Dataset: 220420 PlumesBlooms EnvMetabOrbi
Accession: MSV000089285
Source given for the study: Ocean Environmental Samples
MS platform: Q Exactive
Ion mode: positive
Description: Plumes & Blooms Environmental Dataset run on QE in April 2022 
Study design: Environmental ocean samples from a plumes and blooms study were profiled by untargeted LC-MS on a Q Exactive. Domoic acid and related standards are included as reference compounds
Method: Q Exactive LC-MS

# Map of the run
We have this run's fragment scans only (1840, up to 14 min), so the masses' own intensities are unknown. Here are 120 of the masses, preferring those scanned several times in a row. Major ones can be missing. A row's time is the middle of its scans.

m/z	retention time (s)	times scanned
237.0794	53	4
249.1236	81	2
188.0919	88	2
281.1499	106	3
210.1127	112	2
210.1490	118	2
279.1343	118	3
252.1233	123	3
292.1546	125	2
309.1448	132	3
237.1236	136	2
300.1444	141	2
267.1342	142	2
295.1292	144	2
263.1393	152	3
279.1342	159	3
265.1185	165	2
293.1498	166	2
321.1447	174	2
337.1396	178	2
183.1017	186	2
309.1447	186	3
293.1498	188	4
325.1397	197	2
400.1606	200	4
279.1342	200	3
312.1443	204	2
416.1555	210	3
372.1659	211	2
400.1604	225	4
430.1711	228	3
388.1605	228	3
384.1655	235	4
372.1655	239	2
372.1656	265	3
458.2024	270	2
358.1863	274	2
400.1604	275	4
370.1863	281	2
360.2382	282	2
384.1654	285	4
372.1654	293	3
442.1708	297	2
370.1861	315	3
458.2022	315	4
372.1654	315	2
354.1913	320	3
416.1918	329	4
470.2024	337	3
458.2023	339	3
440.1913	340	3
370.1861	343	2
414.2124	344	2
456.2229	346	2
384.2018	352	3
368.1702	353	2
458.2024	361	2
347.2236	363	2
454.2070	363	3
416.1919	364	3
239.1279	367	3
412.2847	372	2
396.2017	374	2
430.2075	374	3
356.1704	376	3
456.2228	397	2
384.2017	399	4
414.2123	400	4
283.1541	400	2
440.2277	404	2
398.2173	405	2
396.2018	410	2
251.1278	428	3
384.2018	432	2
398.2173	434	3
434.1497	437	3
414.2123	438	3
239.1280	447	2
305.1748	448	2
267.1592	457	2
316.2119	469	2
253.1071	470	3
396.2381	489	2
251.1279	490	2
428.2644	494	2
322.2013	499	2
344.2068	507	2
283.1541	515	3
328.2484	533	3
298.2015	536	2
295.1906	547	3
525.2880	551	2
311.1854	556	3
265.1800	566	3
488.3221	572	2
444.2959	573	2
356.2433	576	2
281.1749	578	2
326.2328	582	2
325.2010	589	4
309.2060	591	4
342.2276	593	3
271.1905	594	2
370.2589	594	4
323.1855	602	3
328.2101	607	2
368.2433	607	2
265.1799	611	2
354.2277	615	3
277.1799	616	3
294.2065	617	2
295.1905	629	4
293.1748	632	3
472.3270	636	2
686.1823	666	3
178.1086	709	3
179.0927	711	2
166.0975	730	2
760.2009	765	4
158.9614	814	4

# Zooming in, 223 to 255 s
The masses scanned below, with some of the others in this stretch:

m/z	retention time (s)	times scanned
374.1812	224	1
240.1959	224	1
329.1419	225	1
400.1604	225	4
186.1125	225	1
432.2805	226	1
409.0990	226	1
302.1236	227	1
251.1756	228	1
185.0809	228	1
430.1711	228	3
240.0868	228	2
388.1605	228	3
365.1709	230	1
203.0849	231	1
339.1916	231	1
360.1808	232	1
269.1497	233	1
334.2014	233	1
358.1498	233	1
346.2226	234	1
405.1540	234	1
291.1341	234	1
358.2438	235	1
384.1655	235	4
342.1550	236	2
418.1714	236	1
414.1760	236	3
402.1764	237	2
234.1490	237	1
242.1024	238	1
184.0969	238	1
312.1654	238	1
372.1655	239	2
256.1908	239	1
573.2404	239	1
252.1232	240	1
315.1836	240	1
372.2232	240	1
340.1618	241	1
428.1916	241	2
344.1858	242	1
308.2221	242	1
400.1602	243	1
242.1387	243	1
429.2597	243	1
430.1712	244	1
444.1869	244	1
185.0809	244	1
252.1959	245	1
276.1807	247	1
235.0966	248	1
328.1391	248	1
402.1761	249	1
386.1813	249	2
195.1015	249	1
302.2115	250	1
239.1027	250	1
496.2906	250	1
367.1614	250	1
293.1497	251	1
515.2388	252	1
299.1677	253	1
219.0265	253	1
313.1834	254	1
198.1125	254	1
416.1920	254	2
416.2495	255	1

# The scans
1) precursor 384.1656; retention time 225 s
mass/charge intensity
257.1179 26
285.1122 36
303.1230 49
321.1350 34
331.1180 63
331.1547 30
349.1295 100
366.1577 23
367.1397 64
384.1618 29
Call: Likely formula C18H22O8 ([M+NH4]+, ion C18H26NO8+). Confidence 0.99.
Peak formulas, by exact mass:
- 257.1179: C16H17O3+
- 285.1122: C17H17O4+
- 303.1230: C17H19O5+
- 331.1180: C18H19O6+ (loss of 2 H2O + NH3)
- 367.1397: C18H23O8+ (loss of NH3)
- 384.1618: C18H26NO8+ precursor

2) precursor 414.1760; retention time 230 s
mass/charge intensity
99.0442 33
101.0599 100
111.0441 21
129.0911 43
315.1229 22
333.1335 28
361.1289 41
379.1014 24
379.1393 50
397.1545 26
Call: Likely formula C19H24O9 ([M+NH4]+, ion C19H28NO9+). Confidence 0.95.
Peak formulas, by exact mass:
- 99.0442: C5H7O2+
- 101.0599: C5H9O2+
- 111.0441: C6H7O2+
- 129.0911: C7H13O2+
- 315.1229: C18H19O5+
- 333.1335: C18H21O6+
- 361.1289: C19H21O7+ (loss of 2 H2O + NH3)
- 379.1393: C19H23O8+ (loss of H2O + NH3)

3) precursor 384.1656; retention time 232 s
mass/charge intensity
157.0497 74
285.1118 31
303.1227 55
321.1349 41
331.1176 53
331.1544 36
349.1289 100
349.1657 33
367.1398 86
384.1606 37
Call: Ion formula C18H26NO8+; adduct and structure open. Confidence 1.00.
Peak formulas, by exact mass:
- 157.0497: C7H9O4+
- 285.1118: C17H17O4+
- 303.1227: C17H19O5+
- 331.1176: C18H19O6+ (loss of 2 H2O + NH3)
- 349.1289: C18H21O7+ (loss of H2O + NH3)
- 367.1398: C18H23O8+ (loss of NH3)

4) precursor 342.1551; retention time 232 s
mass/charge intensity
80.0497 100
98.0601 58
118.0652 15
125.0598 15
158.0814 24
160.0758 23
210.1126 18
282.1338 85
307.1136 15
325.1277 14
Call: Ion formula C16H24NO7+; adduct and structure open. Confidence 0.99.
Peak formulas, by exact mass:
- 80.0497: C5H6N+
- 98.0601: C5H8NO+
- 118.0652: C8H8N+
- 125.0598: C7H9O2+
- 158.0814: C7H12NO3+ (loss of C9H12O4)
- 160.0758: C10H10NO+ (loss of C6H14O6)
- 210.1126: C11H16NO3+ (loss of C5H8O4)
- 282.1338: C14H20NO5+ (loss of C2H4O2)
- 325.1277: C16H21O7+ (loss of NH3)

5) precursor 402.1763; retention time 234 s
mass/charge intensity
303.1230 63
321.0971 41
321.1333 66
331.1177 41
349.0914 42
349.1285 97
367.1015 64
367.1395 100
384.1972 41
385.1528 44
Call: Likely formula C18H24O9 ([M+NH4]+, ion C18H28NO9+). Confidence 0.98.
Peak formulas, by exact mass:
- 303.1230: C17H19O5+
- 321.0971: C16H17O7+
- 321.1333: C17H21O6+
- 331.1177: C18H19O6+
- 349.1285: C18H21O7+ (loss of 2 H2O + NH3)
- 367.1395: C18H23O8+ (loss of H2O + NH3)

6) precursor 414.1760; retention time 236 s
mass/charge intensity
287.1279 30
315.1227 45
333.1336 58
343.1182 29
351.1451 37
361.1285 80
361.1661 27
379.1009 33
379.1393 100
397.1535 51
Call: Likely formula C19H24O9 ([M+NH4]+, ion C19H28NO9+). Confidence 0.97.
Peak formulas, by exact mass:
- 287.1279: C17H19O4+
- 315.1227: C18H19O5+
- 333.1336: C18H21O6+
- 343.1182: C19H19O6+
- 351.1451: C18H23O7+ (loss of CH5NO2)
- 361.1285: C19H21O7+ (loss of 2 H2O + NH3)
- 379.1393: C19H23O8+ (loss of H2O + NH3)

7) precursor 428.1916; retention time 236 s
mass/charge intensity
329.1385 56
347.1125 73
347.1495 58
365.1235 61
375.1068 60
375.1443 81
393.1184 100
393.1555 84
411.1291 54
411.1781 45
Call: Likely formula C20H26O9 ([M+NH4]+, ion C20H30NO9+). Confidence 0.94.
Peak formulas, by exact mass:
- 329.1385: C19H21O5+
- 347.1125: C18H19O7+
- 347.1495: C19H23O6+
- 365.1235: C18H21O8+
- 375.1443: C20H23O7+ (loss of 2 H2O + NH3)
- 393.1555: C20H25O8+ (loss of H2O + NH3)

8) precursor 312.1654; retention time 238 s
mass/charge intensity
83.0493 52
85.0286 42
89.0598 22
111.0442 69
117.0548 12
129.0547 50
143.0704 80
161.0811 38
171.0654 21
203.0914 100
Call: Likely formula C12H22O8 ([M+NH4]+, ion C12H26NO8+). Confidence 1.00.
Peak formulas, by exact mass:
- 83.0493: C5H7O+
- 85.0286: C4H5O2+
- 89.0598: C4H9O2+
- 111.0442: C6H7O2+
- 117.0548: C5H9O3+ (loss of C7H17NO5)
- 129.0547: C6H9O3+
- 143.0704: C7H11O3+
- 161.0811: C7H13O4+ (loss of C5H13NO4)
- 171.0654: C8H11O4+
- 203.0914: C9H15O5+

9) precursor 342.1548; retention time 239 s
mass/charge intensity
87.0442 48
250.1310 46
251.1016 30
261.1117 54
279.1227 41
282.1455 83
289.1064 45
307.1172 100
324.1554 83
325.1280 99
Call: Ion formula C16H24NO7+; adduct and structure open. Confidence 1.00.
Peak formulas, by exact mass:
- 87.0442: C4H7O2+
- 261.1117: C15H17O4+
- 279.1227: C15H19O5+ (loss of CH5NO2)
- 282.1455: C15H22O5+•
- 289.1064: C16H17O5+ (loss of 2 H2O + NH3)
- 307.1172: C16H19O6+ (loss of H2O + NH3)
- 325.1280: C16H21O7+ (loss of NH3)

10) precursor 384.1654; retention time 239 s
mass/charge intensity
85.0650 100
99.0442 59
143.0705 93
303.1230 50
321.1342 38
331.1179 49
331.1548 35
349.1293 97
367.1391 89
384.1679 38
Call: Ion formula C18H26NO8+; adduct and structure open. Confidence 1.00.
Peak formulas, by exact mass:
- 85.0650: C5H9O+
- 99.0442: C5H7O2+
- 143.0705: C7H11O3+
- 303.1230: C17H19O5+
- 321.1342: C17H21O6+ (loss of CH5NO2)
- 331.1179: C18H19O6+ (loss of 2 H2O + NH3)
- 349.1293: C18H21O7+ (loss of H2O + NH3)
- 367.1391: C18H23O8+ (loss of NH3)
- 384.1679: C18H26NO8+ precursor

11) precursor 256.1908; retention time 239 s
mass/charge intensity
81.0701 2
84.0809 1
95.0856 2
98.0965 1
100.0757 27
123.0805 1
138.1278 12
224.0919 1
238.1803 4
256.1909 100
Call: Ion formula C14H26NO3+; adduct and structure open. Confidence 0.99.
Peak formulas, by exact mass:
- 81.0701: C6H9+ (loss of C8H17NO3)
- 84.0809: C5H10N+ (loss of C9H16O3)
- 95.0856: C7H11+ (loss of C7H15NO3)
- 100.0757: C5H10NO+ (loss of C9H16O2)
- 123.0805: C8H11O+ (loss of C6H15NO2)
- 138.1278: C9H16N+ (loss of C5H10O3)
- 238.1803: C14H24NO2+ (loss of H2O)
- 256.1909: C14H26NO3+ precursor

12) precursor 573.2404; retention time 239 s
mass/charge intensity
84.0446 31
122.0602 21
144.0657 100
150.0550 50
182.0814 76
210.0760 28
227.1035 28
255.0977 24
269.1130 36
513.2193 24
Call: Ion formula C24H37N4O12+; adduct and structure open. Confidence 0.91.
Peak formulas, by exact mass:
- 84.0446: C4H6NO+
- 122.0602: C7H8NO+
- 144.0657: C6H10NO3+
- 150.0550: C8H8NO2+
- 182.0814: C9H12NO3+
- 210.0760: C10H12NO4+
- 227.1035: C10H15N2O4+
- 255.0977: C11H15N2O5+
- 269.1130: C12H17N2O5+
- 513.2193: C22H33N4O10+ (loss of C2H4O2)

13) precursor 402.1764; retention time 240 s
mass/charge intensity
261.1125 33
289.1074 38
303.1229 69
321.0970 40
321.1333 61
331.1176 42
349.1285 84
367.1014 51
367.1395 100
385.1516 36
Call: Likely formula C18H24O9 ([M+NH4]+, ion C18H28NO9+). Confidence 0.97.
Peak formulas, by exact mass:
- 261.1125: C15H17O4+
- 289.1074: C16H17O5+
- 303.1229: C17H19O5+
- 321.0970: C16H17O7+
- 321.1333: C17H21O6+
- 331.1176: C18H19O6+
- 349.1285: C18H21O7+ (loss of 2 H2O + NH3)
- 367.1395: C18H23O8+ (loss of H2O + NH3)

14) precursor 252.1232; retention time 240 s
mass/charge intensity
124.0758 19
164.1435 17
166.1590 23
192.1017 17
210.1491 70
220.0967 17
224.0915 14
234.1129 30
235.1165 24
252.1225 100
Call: Ion formula probably C13H18NO4+. Confidence 0.89.
Peak formulas, by exact mass:
- 124.0758: C7H10NO+ (loss of C6H8O3)
- 164.1435: C11H18N+ (loss of C2O4)
- 192.1017: C11H14NO2+ (loss of C2H4O2)
- 220.0967: C12H14NO3+ (loss of CH4O)
- 224.0915: C11H14NO4+ (loss of C2H4)
- 234.1129: C13H16NO3+ (loss of H2O)
- 252.1225: C13H18NO4+ precursor

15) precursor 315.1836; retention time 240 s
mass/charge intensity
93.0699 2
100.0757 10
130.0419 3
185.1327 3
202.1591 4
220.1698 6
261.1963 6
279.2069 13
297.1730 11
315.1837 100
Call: Precursor loses H2O to 297.1730, HCl to 279.2069. Low-mass fragments fit 100.0757 C5H10NO+, 93.0699 C7H9+. Candidate ion formulas, none certain: C16H28ClN2O2+ 0.20.

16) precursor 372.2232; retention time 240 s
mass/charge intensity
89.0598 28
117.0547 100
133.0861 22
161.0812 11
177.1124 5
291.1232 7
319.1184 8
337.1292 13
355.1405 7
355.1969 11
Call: [M+NH4]+ of C15H30O9; a weak lead is COC(=O)COCCOCCOCCOCCOCCOCCO or something close to it. Confidence 0.52.
Possible structures for C15H30O9 [M+NH4]+ (probability):
- COC(=O)COCCOCCOCCOCCOCCOCCO (17%)
- O=C(O)CCOCCOCCOCCOCCOCCOCCO (4%)
- not listed (79%)
Peak formulas, by exact mass:
- 89.0598: C4H9O2+
- 117.0547: C5H9O3+
- 133.0861: C6H13O3+
- 161.0812: C7H13O4+
- 177.1124: C8H17O4+ (loss of C7H17NO5)
- 355.1969: C15H31O9+ (loss of NH3)

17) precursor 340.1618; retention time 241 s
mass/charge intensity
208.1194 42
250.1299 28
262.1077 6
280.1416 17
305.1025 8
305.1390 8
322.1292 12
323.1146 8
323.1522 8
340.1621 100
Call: Precursor loses C2H4O2 to 280.1416, C5H8O4 to 208.1194.

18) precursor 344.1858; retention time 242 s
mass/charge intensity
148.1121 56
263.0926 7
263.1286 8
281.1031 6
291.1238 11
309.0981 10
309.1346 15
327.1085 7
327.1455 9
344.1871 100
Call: Ion formula probably C20H26NO4+.

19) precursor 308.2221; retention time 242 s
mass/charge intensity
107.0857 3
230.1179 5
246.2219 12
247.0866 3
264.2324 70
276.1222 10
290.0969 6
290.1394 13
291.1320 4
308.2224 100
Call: Ion formula probably C18H30NO3+. Confidence 0.59.
Peak formulas, by exact mass:
- 246.2219: C17H28N+ (loss of CH2O3)
- 264.2324: C17H30NO+ (loss of CO2)
- 308.2224: C18H30NO3+ precursor

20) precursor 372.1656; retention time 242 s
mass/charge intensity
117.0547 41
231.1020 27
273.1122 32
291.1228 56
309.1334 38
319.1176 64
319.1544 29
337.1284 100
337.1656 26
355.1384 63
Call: Ion formula C17H26NO8+; adduct and structure open. Confidence 1.00.
Peak formulas, by exact mass:
- 117.0547: C5H9O3+
- 231.1020: C14H15O3+
- 273.1122: C16H17O4+
- 291.1228: C16H19O5+
- 309.1334: C16H21O6+ (loss of CH5NO2)
- 319.1176: C17H19O6+ (loss of 2 H2O + NH3)
- 337.1284: C17H21O7+ (loss of H2O + NH3)
- 355.1384: C17H23O8+ (loss of NH3)

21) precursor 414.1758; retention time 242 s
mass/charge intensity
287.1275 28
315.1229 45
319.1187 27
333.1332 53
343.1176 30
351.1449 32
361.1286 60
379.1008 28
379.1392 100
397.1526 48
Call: Likely formula C19H24O9 ([M+NH4]+, ion C19H28NO9+). Confidence 0.98.
Peak formulas, by exact mass:
- 287.1275: C17H19O4+
- 315.1229: C18H19O5+
- 319.1187: C17H19O6+
- 333.1332: C18H21O6+
- 343.1176: C19H19O6+
- 351.1449: C18H23O7+ (loss of CH5NO2)
- 361.1286: C19H21O7+ (loss of 2 H2O + NH3)
- 379.1392: C19H23O8+ (loss of H2O + NH3)

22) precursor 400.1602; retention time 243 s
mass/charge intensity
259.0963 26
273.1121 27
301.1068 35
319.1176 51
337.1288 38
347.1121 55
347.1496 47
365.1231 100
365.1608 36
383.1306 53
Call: Likely formula C18H22O9 ([M+NH4]+, ion C18H26NO9+). Confidence 0.98.
Peak formulas, by exact mass:
- 259.0963: C15H15O4+
- 273.1121: C16H17O4+
- 301.1068: C17H17O5+
- 319.1176: C17H19O6+
- 337.1288: C17H21O7+ (loss of CH5NO2)
- 347.1121: C18H19O7+ (loss of 2 H2O + NH3)
- 365.1231: C18H21O8+ (loss of H2O + NH3)

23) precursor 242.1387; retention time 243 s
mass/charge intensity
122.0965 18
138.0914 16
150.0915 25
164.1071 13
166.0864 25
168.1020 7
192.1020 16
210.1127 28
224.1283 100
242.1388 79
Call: Likely formula C12H19NO4 ([M+H]+, ion C12H20NO4+). Confidence 0.91.
Peak formulas, by exact mass:
- 122.0965: C8H12N+ (loss of C4H8O4)
- 138.0914: C8H12NO+ (loss of C4H8O3)
- 150.0915: C9H12NO+ (loss of C3H8O3)
- 164.1071: C10H14NO+ (loss of C2H6O3)
- 166.0864: C9H12NO2+ (loss of C3H8O2)
- 168.1020: C9H14NO2+ (loss of C3H6O2)
- 192.1020: C11H14NO2+
- 210.1127: C11H16NO3+ (loss of CH4O)
- 224.1283: C12H18NO3+ (loss of H2O)
- 242.1388: C12H20NO4+ precursor

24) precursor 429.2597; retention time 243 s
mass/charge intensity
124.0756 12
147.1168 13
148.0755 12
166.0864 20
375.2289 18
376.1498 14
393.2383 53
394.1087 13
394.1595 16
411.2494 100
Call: Likely formula C21H36N2O7 ([M+H]+, ion C21H37N2O7+). Confidence 0.85.
Peak formulas, by exact mass:
- 124.0756: C7H10NO+
- 147.1168: C11H15+
- 148.0755: C9H10NO+
- 166.0864: C9H12NO2+
- 375.2289: C21H31N2O4+ (loss of 3 H2O)
- 393.2383: C21H33N2O5+ (loss of 2 H2O)
- 411.2494: C21H35N2O6+ (loss of H2O)

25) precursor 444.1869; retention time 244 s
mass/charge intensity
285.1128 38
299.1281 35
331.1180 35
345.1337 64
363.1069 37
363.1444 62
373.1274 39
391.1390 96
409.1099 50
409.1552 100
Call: Likely formula C20H26O10 ([M+NH4]+, ion C20H30NO10+). Confidence 0.97.
Peak formulas, by exact mass:
- 285.1128: C17H17O4+
- 299.1281: C18H19O4+
- 331.1180: C18H19O6+
- 345.1337: C19H21O6+
- 363.1069: C18H19O8+
- 363.1444: C19H23O7+
- 373.1274: C20H21O7+
- 391.1390: C20H23O8+ (loss of 2 H2O + NH3)

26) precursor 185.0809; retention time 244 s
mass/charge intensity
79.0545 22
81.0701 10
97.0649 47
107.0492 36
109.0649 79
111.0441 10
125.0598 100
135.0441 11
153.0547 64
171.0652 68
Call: Likely formula C9H12O4 ([M+H]+, ion C9H13O4+). Confidence 0.92.
Peak formulas, by exact mass:
- 79.0545: C6H7+ (loss of C3H6O4)
- 81.0701: C6H9+ (loss of C3H4O4)
- 97.0649: C6H9O+ (loss of C3H4O3)
- 107.0492: C7H7O+ (loss of C2H6O3)
- 109.0649: C7H9O+ (loss of C2H4O3)
- 111.0441: C6H7O2+ (loss of C3H6O2)
- 125.0598: C7H9O2+ (loss of C2H4O2)
- 135.0441: C8H7O2+
- 153.0547: C8H9O3+ (loss of CH4O)
- 171.0652: C8H11O4+ (loss of CH2)

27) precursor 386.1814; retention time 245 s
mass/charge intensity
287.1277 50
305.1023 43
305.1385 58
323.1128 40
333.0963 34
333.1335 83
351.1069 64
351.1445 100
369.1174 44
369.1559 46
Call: Likely formula C18H24O8 ([M+NH4]+, ion C18H28NO8+). Confidence 0.96.
Peak formulas, by exact mass:
- 287.1277: C17H19O4+
- 305.1023: C16H17O6+
- 305.1385: C17H21O5+
- 323.1128: C16H19O7+
- 333.1335: C18H21O6+ (loss of 2 H2O + NH3)
- 351.1445: C18H23O7+ (loss of H2O + NH3)

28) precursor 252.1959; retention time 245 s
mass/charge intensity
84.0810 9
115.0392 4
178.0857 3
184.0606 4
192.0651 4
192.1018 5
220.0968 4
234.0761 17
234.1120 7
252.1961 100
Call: Ion formula probably C15H26NO2+.

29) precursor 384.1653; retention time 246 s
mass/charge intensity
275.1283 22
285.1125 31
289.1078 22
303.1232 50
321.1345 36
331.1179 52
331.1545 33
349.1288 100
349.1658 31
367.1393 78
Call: Ion formula C18H26NO8+; adduct and structure open. Confidence 1.00.
Peak formulas, by exact mass:
- 275.1283: C16H19O4+ (loss of C2H7NO4)
- 285.1125: C17H17O4+
- 289.1078: C16H17O5+
- 303.1232: C17H19O5+
- 321.1345: C17H21O6+ (loss of CH5NO2)
- 331.1179: C18H19O6+ (loss of 2 H2O + NH3)
- 349.1288: C18H21O7+ (loss of H2O + NH3)
- 367.1393: C18H23O8+ (loss of NH3)

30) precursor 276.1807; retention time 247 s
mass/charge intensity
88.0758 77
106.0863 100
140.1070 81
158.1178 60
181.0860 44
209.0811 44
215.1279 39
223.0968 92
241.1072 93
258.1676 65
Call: Ion formula probably C13H26NO5+. Confidence 0.57.
Peak formulas, by exact mass:
- 88.0758: C4H10NO+ (loss of C9H16O4)
- 106.0863: C4H12NO2+ (loss of C9H14O3)
- 140.1070: C8H14NO+ (loss of C5H12O4)
- 158.1178: C8H16NO2+ (loss of C5H10O3)
- 181.0860: C10H13O3+
- 215.1279: C11H19O4+ (loss of C2H7NO)

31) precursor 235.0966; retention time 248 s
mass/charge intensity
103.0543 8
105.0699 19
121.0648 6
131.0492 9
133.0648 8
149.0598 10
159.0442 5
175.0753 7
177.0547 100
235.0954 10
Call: Ion formula C13H15O4+; adduct and structure open. Confidence 1.00.
Peak formulas, by exact mass:
- 103.0543: C8H7+ (loss of C5H8O4)
- 105.0699: C8H9+ (loss of C5H6O4)
- 121.0648: C8H9O+ (loss of C5H6O3)
- 131.0492: C9H7O+ (loss of C4H8O3)
- 133.0648: C9H9O+ (loss of C4H6O3)
- 149.0598: C9H9O2+ (loss of C4H6O2)
- 159.0442: C10H7O2+ (loss of C3H8O2)
- 175.0753: C11H11O2+ (loss of C2H4O2)
- 177.0547: C10H9O3+ (loss of C3H6O)
- 235.0954: C13H15O4+ precursor

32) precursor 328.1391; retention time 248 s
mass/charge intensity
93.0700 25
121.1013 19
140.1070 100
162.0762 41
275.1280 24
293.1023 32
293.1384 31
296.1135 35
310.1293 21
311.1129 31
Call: Ion formula C15H22NO7+; adduct and structure open. Confidence 1.00.
Peak formulas, by exact mass:
- 93.0700: C7H9+
- 121.1013: C9H13+
- 140.1070: C8H14NO+ (loss of C7H8O6)
- 162.0762: C6H12NO4+ (loss of C9H10O3)
- 293.1023: C15H17O6+ (loss of H2O + NH3)
- 296.1135: C14H18NO6+ (loss of CH4O)
- 310.1293: C15H20NO6+ (loss of H2O)
- 311.1129: C15H19O7+ (loss of NH3)

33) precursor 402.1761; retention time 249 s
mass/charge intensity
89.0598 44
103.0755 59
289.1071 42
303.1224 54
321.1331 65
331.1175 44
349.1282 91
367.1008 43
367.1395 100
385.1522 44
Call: Likely formula C18H24O9 ([M+NH4]+, ion C18H28NO9+). Confidence 0.95.
Peak formulas, by exact mass:
- 89.0598: C4H9O2+
- 103.0755: C5H11O2+
- 289.1071: C16H17O5+
- 303.1224: C17H19O5+
- 321.1331: C17H21O6+
- 331.1175: C18H19O6+
- 349.1282: C18H21O7+ (loss of 2 H2O + NH3)
- 367.1395: C18H23O8+ (loss of H2O + NH3)

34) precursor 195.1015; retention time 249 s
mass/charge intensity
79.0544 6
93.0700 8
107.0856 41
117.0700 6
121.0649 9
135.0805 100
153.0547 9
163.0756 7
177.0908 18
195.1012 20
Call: Ion formula C11H15O3+; adduct and structure open. Confidence 1.00.
Peak formulas, by exact mass:
- 79.0544: C6H7+ (loss of C5H8O3)
- 93.0700: C7H9+ (loss of C4H6O3)
- 107.0856: C8H11+ (loss of C3H4O3)
- 117.0700: C9H9+ (loss of C2H6O3)
- 121.0649: C8H9O+ (loss of C3H6O2)
- 135.0805: C9H11O+ (loss of C2H4O2)
- 153.0547: C8H9O3+ (loss of C3H6)
- 163.0756: C10H11O2+ (loss of CH4O)
- 177.0908: C11H13O2+ (loss of H2O)
- 195.1012: C11H15O3+ precursor

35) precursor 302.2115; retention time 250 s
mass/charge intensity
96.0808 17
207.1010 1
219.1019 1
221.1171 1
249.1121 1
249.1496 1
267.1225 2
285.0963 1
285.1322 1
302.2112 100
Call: Ion formula probably C19H28NO2+. Confidence 0.55.
Peak formulas, by exact mass:
- 96.0808: C6H10N+
- 302.2112: C19H28NO2+ precursor

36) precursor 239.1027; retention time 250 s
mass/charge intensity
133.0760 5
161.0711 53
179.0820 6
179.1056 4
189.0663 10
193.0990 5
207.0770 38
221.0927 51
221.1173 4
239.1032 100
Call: Likely formula C11H14N2O4 ([M+H]+, ion C11H15N2O4+). Confidence 0.99.
Possible structures for C11H14N2O4 [M+H]+ (probability):
- 3-[5-(3-methoxy-3-oxopropyl)pyrazin-2-yl]propanoic acid, COC(=O)CCc1cnc(CCC(=O)O)cn1 (18%)
- not listed (82%)
Peak formulas, by exact mass:
- 133.0760: C8H9N2+ (loss of C3H6O4)
- 161.0711: C9H9N2O+ (loss of C2H6O3)
- 179.0820: C9H11N2O2+ (loss of C2H4O2)
- 189.0663: C10H9N2O2+
- 207.0770: C10H11N2O3+ (loss of CH4O)
- 221.0927: C11H13N2O3+ (loss of H2O)
- 239.1032: C11H15N2O4+ precursor

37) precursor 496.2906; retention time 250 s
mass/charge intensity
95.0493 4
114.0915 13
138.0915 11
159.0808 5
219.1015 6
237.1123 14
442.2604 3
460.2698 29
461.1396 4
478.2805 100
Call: Ion formula C26H42NO8+; adduct and structure open. Confidence 1.00.
Peak formulas, by exact mass:
- 95.0493: C6H7O+
- 114.0915: C6H12NO+
- 138.0915: C8H12NO+
- 159.0808: C11H11O+
- 219.1015: C13H15O3+
- 237.1123: C13H17O4+
- 460.2698: C26H38NO6+ (loss of 2 H2O)
- 478.2805: C26H40NO7+ (loss of H2O)

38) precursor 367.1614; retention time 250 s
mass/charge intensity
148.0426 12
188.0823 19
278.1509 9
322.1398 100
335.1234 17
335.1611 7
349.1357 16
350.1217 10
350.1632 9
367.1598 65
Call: Ion formula probably C16H23N4O6+. This scan alone may not settle the call. Confidence 0.74.
Peak formulas, by exact mass:
- 188.0823: C10H10N3O+ (loss of C6H13NO5)
- 278.1509: C14H20N3O3+ (loss of C2H3NO3)
- 322.1398: C15H20N3O5+ (loss of CH3NO)
- 367.1598: C16H23N4O6+ precursor

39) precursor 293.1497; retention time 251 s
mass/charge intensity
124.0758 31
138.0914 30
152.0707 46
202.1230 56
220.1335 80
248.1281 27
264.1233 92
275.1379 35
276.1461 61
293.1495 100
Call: Ion formula probably C15H21N2O4+. The call may need more than this one scan. Confidence 0.64.
Peak formulas, by exact mass:
- 124.0758: C7H10NO+ (loss of C8H11NO3)
- 138.0914: C8H12NO+ (loss of C7H9NO3)
- 152.0707: C8H10NO2+ (loss of C7H11NO2)
- 202.1230: C13H16NO+ (loss of C2H5NO3)
- 220.1335: C13H18NO2+ (loss of C2H3NO2)
- 248.1281: C14H18NO3+ (loss of CH3NO)
- 264.1233: C14H18NO4+ (loss of CH3N)
- 276.1461: C15H20N2O3+•
- 293.1495: C15H21N2O4+ precursor

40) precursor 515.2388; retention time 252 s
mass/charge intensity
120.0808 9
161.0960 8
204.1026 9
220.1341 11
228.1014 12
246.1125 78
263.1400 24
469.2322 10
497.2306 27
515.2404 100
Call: Likely formula C27H34N2O8 ([M+H]+, ion C27H35N2O8+). Confidence 0.85.
Peak formulas, by exact mass:
- 120.0808: C8H10N+
- 161.0960: C11H13O+
- 204.1026: C12H14NO2+
- 220.1341: C13H18NO2+
- 228.1014: C14H14NO2+
- 246.1125: C14H16NO3+
- 263.1400: C14H19N2O3+
- 515.2404: C27H35N2O8+ precursor

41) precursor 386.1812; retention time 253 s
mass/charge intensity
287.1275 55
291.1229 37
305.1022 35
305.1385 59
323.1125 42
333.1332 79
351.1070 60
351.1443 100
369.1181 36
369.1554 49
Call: Likely formula C18H24O8 ([M+NH4]+, ion C18H28NO8+). Confidence 0.96.
Peak formulas, by exact mass:
- 287.1275: C17H19O4+
- 291.1229: C16H19O5+
- 305.1022: C16H17O6+
- 305.1385: C17H21O5+
- 323.1125: C16H19O7+
- 333.1332: C18H21O6+ (loss of 2 H2O + NH3)
- 351.1443: C18H23O7+ (loss of H2O + NH3)
- 369.1554: C18H25O8+ (loss of NH3)

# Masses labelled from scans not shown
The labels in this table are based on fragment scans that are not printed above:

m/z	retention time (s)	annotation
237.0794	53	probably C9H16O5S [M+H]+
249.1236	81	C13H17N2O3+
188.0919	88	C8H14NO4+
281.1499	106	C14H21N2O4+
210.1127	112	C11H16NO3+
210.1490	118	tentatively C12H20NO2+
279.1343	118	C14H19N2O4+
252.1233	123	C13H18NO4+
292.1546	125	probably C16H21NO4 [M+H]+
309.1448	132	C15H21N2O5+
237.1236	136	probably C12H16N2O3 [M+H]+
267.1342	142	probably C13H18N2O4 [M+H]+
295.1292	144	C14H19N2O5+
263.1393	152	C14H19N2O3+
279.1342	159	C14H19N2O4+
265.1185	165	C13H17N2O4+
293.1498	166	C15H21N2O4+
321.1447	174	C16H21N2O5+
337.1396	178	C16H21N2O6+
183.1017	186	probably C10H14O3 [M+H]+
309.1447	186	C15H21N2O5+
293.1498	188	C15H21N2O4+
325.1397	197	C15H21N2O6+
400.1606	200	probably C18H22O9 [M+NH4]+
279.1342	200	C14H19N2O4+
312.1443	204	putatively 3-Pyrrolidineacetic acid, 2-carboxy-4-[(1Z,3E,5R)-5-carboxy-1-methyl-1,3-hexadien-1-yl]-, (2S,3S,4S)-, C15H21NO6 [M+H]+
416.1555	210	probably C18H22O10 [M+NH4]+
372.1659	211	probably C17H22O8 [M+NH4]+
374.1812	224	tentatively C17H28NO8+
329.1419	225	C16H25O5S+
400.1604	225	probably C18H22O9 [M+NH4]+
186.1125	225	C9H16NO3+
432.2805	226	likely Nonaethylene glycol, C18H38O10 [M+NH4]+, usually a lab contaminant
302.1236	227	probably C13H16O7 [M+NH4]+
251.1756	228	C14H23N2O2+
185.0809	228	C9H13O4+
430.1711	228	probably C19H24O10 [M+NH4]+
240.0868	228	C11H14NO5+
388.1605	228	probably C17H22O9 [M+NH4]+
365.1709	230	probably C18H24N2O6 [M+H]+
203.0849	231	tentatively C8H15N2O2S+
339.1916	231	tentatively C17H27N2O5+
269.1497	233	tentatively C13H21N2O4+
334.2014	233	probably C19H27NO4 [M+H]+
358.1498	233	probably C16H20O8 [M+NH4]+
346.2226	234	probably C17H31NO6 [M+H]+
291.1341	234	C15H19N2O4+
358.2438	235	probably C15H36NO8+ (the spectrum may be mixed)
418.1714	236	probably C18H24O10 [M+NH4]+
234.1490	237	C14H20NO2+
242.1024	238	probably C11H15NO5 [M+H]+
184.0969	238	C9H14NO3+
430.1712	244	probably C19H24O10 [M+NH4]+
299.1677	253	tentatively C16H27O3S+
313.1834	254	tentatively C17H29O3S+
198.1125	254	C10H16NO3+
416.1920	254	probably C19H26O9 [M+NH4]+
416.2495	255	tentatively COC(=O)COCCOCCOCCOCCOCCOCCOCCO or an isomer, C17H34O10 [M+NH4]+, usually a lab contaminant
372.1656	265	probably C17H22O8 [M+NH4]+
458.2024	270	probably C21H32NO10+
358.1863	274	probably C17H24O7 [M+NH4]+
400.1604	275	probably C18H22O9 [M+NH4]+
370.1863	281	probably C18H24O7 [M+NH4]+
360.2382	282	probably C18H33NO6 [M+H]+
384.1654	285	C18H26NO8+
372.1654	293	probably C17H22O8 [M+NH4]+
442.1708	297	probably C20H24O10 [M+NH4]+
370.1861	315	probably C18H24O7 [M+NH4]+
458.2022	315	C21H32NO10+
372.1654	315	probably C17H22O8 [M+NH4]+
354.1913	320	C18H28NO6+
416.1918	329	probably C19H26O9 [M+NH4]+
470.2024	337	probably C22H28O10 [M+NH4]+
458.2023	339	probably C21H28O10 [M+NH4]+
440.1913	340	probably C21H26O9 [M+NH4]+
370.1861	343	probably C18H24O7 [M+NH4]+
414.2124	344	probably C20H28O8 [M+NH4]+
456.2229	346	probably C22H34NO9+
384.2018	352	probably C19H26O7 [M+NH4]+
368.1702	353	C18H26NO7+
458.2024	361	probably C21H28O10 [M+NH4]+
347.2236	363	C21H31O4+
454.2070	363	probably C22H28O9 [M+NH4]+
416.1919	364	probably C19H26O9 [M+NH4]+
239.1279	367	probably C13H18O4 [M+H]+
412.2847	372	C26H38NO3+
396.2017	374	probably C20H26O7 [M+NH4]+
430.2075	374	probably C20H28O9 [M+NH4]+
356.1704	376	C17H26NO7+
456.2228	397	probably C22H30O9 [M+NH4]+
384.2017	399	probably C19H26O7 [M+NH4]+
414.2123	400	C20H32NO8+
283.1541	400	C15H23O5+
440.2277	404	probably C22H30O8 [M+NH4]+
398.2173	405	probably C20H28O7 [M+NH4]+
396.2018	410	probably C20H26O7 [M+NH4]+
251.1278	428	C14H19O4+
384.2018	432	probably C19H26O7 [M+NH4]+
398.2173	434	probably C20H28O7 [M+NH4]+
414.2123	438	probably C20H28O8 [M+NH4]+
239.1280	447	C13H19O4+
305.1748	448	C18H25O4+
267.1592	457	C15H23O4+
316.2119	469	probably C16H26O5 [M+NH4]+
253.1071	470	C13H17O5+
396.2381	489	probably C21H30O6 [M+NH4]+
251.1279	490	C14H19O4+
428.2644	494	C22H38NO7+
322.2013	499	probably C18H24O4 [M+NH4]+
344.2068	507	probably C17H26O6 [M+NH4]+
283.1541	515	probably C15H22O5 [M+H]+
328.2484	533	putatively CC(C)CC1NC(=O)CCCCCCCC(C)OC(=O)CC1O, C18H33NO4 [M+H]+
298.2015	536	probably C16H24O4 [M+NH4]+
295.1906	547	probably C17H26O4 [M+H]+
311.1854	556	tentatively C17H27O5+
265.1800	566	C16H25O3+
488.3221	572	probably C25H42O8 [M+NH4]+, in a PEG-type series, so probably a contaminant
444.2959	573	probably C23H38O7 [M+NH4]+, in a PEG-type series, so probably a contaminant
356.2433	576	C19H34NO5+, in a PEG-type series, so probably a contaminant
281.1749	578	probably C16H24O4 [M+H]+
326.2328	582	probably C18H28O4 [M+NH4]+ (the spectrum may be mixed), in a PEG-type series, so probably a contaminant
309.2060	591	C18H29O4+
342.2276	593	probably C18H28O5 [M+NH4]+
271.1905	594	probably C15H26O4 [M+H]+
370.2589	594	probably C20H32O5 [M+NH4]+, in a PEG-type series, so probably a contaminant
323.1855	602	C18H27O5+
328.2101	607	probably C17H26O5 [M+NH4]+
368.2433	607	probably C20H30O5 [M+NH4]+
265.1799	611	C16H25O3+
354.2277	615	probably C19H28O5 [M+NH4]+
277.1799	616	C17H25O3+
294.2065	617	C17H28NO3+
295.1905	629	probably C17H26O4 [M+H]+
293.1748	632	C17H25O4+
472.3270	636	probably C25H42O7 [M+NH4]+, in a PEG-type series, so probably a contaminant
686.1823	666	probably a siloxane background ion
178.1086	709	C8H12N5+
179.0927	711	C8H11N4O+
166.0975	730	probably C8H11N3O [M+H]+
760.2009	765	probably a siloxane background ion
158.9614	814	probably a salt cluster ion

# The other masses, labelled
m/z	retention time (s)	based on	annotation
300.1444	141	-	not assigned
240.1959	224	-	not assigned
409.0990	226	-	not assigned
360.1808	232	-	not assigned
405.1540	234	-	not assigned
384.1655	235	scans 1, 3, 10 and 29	probably C18H22O8 [M+NH4]+
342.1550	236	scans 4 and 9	C16H24NO7+
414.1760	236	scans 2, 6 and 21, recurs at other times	probably C19H24O9 [M+NH4]+ (perhaps background, or a peak's tail)
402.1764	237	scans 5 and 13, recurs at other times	probably C18H24O9 [M+NH4]+ (perhaps background, or a peak's tail)
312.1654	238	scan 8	probably C12H22O8 [M+NH4]+
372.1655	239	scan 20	C17H26NO8+
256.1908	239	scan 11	C14H26NO3+
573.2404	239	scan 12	C24H37N4O12+
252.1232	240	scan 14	tentatively C13H18NO4+
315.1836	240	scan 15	not assigned
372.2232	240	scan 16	tentatively COC(=O)COCCOCCOCCOCCOCCOCCO or an isomer, C15H30O9 [M+NH4]+, usually a lab contaminant
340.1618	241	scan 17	not assigned
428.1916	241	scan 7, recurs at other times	probably C20H26O9 [M+NH4]+ (perhaps background, or a peak's tail)
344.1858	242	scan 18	tentatively C20H26NO4+
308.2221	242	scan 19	tentatively C18H30NO3+
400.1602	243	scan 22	probably C18H22O9 [M+NH4]+
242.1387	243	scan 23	probably C12H19NO4 [M+H]+
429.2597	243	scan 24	probably C21H36N2O7 [M+H]+
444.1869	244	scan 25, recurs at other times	probably C20H26O10 [M+NH4]+ (perhaps background, or a peak's tail)
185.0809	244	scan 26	probably C9H12O4 [M+H]+
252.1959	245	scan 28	tentatively C15H26NO2+
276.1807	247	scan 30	tentatively C13H26NO5+
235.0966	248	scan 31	C13H15O4+
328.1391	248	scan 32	C15H22NO7+
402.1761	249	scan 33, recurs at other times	probably C18H24O9 [M+NH4]+ (perhaps background, or a peak's tail)
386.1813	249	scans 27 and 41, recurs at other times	probably C18H24O8 [M+NH4]+ (perhaps background, or a peak's tail)
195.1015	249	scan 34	C11H15O3+
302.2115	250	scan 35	tentatively C19H28NO2+
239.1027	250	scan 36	probably C11H14N2O4 [M+H]+
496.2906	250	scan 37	C26H42NO8+
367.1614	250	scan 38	tentatively C16H23N4O6+
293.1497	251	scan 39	tentatively C15H21N2O4+
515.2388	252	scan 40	probably C27H34N2O8 [M+H]+
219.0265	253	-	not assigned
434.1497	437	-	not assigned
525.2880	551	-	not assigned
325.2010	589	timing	probably [M+H]+ of the molecule that gives 342.2276 (C18H28O5)

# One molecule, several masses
- At 593 s, 2 masses probably come from one molecule, C18H28O5: 342.2276 [M+NH4]+ and 325.2010 [M+H]+.